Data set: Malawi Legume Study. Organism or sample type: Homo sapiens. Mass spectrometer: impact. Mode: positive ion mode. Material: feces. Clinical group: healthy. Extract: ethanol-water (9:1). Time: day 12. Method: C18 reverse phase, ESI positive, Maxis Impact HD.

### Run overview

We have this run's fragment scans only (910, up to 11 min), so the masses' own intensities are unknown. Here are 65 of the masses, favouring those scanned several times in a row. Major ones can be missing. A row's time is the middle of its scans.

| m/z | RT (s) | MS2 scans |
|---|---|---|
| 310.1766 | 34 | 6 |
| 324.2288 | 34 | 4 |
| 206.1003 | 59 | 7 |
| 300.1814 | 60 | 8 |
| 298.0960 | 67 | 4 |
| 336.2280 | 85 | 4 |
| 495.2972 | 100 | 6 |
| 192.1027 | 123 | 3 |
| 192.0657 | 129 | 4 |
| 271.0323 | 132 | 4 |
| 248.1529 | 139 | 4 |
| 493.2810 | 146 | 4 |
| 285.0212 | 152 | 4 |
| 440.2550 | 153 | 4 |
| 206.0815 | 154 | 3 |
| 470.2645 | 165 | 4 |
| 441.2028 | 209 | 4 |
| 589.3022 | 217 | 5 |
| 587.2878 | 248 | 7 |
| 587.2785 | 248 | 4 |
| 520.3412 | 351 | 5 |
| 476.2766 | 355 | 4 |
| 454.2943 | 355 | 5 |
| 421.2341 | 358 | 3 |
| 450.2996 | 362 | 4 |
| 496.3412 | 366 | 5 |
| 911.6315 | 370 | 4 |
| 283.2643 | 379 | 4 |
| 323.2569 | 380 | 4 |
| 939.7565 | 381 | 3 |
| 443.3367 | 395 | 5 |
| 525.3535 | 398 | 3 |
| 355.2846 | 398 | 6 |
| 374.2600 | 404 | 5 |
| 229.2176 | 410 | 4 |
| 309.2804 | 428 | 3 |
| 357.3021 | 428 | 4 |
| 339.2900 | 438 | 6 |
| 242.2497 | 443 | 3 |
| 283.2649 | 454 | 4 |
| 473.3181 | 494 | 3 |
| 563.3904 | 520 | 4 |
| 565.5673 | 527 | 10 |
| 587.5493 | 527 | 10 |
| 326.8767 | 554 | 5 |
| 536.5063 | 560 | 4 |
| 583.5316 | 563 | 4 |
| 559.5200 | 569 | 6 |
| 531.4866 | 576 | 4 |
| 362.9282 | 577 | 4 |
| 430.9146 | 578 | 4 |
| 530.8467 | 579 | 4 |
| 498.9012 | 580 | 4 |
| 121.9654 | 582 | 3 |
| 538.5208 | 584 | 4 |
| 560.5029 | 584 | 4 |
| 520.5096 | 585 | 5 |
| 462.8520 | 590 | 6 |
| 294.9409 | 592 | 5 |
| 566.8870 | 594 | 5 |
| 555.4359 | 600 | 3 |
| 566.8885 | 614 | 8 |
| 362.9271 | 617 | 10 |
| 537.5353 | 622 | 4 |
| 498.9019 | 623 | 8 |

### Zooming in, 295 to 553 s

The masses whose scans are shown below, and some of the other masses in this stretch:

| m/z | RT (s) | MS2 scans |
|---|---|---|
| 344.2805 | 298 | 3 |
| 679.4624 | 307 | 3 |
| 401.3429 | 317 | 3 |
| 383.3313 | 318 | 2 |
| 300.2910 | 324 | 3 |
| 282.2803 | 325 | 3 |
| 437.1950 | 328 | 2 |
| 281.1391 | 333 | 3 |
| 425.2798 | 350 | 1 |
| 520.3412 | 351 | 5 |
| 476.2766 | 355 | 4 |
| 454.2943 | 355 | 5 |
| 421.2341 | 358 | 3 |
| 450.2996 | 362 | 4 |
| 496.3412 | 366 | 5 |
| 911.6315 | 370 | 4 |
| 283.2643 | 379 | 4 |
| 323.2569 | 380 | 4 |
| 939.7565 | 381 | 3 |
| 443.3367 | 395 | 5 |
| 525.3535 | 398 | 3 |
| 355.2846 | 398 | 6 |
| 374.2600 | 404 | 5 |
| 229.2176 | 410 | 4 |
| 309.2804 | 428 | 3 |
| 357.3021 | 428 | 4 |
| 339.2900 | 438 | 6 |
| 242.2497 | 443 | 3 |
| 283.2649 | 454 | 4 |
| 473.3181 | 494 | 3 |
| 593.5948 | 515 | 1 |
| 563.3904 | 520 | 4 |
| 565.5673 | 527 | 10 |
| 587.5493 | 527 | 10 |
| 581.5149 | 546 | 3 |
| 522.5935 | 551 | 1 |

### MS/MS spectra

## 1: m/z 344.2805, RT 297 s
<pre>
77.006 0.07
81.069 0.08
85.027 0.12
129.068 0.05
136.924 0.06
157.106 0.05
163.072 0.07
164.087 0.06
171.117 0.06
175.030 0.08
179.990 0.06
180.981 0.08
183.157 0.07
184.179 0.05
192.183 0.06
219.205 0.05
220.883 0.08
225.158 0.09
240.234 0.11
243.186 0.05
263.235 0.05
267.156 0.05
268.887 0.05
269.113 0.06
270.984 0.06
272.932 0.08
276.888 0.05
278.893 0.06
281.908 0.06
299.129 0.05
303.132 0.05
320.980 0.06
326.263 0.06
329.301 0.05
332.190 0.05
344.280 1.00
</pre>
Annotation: Tentative composition C19H38NO4+.

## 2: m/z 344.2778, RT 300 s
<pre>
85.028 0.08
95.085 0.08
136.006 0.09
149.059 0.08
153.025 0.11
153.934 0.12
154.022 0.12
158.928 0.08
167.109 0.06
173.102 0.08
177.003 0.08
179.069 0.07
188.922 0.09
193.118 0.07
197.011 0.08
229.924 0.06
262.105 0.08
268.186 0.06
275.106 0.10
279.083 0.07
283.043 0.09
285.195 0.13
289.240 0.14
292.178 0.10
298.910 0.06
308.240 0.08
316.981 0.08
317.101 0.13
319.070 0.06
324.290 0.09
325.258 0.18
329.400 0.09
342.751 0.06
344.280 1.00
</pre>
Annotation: Ion formula C19H38NO4+; adduct and structure open. This scan alone may not settle the call.

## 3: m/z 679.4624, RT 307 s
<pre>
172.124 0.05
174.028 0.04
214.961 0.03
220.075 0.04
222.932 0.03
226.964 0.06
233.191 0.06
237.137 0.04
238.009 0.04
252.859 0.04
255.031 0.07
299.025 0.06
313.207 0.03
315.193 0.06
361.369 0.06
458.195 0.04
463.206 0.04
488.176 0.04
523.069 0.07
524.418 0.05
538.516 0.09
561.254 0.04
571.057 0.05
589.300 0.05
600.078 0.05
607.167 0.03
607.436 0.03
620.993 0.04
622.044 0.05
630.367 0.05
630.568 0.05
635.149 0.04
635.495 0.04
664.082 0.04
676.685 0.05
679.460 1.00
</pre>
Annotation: Tentative composition C33H68NaO12+. This ion alone may not settle the call.

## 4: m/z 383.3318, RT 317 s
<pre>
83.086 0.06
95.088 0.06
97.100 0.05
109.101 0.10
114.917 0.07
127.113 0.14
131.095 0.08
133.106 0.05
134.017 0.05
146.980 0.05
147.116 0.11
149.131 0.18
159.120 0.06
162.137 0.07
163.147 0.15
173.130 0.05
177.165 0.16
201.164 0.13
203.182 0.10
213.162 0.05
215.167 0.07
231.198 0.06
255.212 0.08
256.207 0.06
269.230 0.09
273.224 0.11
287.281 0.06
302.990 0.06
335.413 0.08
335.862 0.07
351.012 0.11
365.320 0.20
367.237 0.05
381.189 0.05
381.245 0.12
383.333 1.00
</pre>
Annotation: Ion formula C27H43O+; adduct and structure open.

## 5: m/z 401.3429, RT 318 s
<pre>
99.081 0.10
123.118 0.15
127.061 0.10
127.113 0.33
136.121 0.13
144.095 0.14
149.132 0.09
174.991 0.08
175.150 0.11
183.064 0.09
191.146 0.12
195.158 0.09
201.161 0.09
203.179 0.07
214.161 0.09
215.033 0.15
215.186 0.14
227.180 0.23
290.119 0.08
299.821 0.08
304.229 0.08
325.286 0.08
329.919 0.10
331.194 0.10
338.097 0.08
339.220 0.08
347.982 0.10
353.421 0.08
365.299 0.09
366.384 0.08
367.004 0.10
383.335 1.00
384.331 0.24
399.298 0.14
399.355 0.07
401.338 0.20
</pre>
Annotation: Ion formula C27H45O2+; adduct and structure open. This scan alone may not settle the call.

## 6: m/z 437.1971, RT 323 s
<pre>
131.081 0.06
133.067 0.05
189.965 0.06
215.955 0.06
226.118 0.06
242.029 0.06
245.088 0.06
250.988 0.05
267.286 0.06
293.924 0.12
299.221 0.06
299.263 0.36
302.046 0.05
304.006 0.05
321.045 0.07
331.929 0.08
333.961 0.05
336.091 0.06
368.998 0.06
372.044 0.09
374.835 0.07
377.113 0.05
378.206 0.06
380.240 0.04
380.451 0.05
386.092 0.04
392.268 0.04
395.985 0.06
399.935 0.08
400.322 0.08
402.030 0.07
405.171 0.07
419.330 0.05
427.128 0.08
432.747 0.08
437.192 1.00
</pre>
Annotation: Tentative composition C24H30NaO6+. This scan alone may not settle the call.

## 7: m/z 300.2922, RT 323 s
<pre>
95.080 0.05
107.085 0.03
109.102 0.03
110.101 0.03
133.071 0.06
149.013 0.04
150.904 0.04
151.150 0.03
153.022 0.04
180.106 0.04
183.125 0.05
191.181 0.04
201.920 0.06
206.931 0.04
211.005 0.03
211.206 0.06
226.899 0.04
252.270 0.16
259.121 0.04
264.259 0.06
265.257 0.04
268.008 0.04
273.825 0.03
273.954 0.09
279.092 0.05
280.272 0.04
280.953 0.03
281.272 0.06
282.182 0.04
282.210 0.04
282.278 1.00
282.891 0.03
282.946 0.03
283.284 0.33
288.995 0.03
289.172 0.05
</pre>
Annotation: Tentative composition C18H38NO2+. (p = 0.89).
Peak assignments: m/z 282.278 C18H36NO+ loss of H2O; m/z 252.270 C17H34N+ loss of CH4O2; m/z 211.206 C14H27O+ loss of C4H11NO

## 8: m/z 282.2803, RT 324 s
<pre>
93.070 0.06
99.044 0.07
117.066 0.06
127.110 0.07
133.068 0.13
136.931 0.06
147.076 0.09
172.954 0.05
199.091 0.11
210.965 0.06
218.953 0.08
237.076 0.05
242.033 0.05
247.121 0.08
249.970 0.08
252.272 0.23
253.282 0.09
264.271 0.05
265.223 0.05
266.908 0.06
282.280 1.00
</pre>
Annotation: Ion formula C18H36NO+; adduct and structure open. This scan alone may not settle the call.

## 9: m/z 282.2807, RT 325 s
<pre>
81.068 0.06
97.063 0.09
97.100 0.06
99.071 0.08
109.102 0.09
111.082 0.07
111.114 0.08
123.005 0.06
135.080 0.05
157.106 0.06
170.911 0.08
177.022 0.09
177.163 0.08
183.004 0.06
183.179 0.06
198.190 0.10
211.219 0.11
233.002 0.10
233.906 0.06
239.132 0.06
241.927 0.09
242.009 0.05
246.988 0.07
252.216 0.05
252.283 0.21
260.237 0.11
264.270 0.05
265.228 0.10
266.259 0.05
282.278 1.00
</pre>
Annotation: Tentative composition C18H36NO+.

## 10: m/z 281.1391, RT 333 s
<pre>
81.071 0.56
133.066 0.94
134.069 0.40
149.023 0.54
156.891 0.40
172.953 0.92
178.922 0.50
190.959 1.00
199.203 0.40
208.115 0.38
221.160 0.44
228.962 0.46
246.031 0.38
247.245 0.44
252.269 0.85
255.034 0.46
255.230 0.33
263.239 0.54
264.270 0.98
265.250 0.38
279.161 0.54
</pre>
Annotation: Ion formula C15H21O5+; adduct and structure open. This scan alone may not settle the call. Much of the strong signal is not assigned to this ion.

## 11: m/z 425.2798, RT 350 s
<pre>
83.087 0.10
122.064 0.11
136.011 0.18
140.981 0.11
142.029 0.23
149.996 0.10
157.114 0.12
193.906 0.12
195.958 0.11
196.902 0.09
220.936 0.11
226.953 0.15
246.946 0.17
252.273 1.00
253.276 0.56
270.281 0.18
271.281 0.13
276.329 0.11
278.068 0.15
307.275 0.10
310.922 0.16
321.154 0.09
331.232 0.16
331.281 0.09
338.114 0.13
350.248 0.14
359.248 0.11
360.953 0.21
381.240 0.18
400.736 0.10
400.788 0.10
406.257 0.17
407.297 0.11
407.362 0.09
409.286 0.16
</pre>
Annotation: Tentative composition C26H37N2O3+.

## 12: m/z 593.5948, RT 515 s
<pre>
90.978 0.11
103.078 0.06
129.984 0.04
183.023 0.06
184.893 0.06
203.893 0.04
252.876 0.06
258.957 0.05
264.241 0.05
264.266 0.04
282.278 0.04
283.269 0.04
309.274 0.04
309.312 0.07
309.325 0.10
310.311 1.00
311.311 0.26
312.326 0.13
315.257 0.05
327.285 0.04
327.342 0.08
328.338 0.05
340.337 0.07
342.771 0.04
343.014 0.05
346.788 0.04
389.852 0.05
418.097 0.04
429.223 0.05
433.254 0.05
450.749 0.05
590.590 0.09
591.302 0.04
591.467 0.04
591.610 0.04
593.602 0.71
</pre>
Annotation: Tentative composition C38H77N2O2+. (p = 0.58).
Chance of each structure for C38H76N2O2 [M+H]+: CCCCCCCCCCCCCCCCCC(=O)NCCNC(=O)CCCCCCCCCCCCCCCCC 39%; CC(C)CCCCCCCCCCCCCCC(=O)NCCNC(=O)CCCCCCCCCCCCCCC(C)C 3%; something else 58%
Peak assignments: m/z 593.602 C38H77N2O2+ (precursor); m/z 312.326 C20H42NO+; m/z 310.311 C20H40NO+; m/z 309.325 C20H41N2+; m/z 282.278 C18H36NO+

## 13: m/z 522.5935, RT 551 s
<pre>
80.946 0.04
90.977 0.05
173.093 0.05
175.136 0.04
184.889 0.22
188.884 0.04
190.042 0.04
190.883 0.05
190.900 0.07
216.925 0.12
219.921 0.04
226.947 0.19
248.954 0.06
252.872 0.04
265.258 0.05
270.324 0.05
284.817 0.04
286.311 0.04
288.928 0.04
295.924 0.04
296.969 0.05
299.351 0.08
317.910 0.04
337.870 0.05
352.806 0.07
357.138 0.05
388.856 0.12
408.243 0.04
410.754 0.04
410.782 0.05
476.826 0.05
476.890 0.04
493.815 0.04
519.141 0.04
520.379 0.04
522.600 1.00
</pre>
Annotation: Tentative composition C36H76N+. This scan alone may not settle the call.

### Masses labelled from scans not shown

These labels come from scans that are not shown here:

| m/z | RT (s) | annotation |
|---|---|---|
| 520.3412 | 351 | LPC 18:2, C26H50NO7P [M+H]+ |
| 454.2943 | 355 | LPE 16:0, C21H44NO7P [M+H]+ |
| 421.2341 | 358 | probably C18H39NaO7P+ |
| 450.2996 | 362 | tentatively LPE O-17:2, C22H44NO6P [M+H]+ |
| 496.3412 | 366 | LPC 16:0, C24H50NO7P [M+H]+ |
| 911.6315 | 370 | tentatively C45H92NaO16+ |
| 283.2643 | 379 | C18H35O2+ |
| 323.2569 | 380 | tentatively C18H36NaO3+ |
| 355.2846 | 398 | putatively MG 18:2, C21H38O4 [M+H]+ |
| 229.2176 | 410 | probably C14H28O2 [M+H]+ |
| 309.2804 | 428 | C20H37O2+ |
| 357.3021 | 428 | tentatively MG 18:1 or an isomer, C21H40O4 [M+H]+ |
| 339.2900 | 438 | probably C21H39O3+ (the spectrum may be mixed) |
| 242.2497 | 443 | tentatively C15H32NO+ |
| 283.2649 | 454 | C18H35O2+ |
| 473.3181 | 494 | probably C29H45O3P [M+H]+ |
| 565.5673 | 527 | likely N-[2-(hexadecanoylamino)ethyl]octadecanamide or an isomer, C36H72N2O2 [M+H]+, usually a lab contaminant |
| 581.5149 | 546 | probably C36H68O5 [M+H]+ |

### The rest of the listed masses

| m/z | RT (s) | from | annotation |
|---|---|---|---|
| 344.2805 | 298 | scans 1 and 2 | tentatively C19H38NO4+ |
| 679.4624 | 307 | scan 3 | tentatively C33H68NaO12+ |
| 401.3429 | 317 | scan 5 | probably C27H45O2+ |
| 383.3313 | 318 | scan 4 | probably C27H43O+ |
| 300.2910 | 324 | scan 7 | tentatively C18H38NO2+ |
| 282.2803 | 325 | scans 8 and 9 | probably C18H36NO+ |
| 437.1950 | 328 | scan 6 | tentatively C24H30NaO6+ |
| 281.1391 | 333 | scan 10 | probably C15H21O5+ (the spectrum may be mixed) |
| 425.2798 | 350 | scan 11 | tentatively C26H37N2O3+ |
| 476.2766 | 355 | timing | probably [M+Na]+ of the molecule that gives 454.2943 (LPE 16:0) |
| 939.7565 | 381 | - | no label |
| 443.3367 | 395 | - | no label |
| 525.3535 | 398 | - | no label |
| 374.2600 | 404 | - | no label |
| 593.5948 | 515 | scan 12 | tentatively C38H77N2O2+ |
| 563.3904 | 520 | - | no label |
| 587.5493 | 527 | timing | probably [M+Na]+ of the molecule that gives 565.5673 (likely N-[2-(hexadecanoylamino)ethyl]octadecanamide or an isomer), usually a lab contaminant |
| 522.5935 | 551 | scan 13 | tentatively C36H76N+ |

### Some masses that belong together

- At 355 s, 2 masses probably come from one molecule, LPE 16:0 (C21H44NO7P): 454.2943 [M+H]+ and 476.2766 [M+Na]+.
- At 527 s, 2 masses probably come from one molecule, likely N-[2-(hexadecanoylamino)ethyl]octadecanamide or an isomer (C36H72N2O2), usually a lab contaminant: 565.5673 [M+H]+ and 587.5493 [M+Na]+.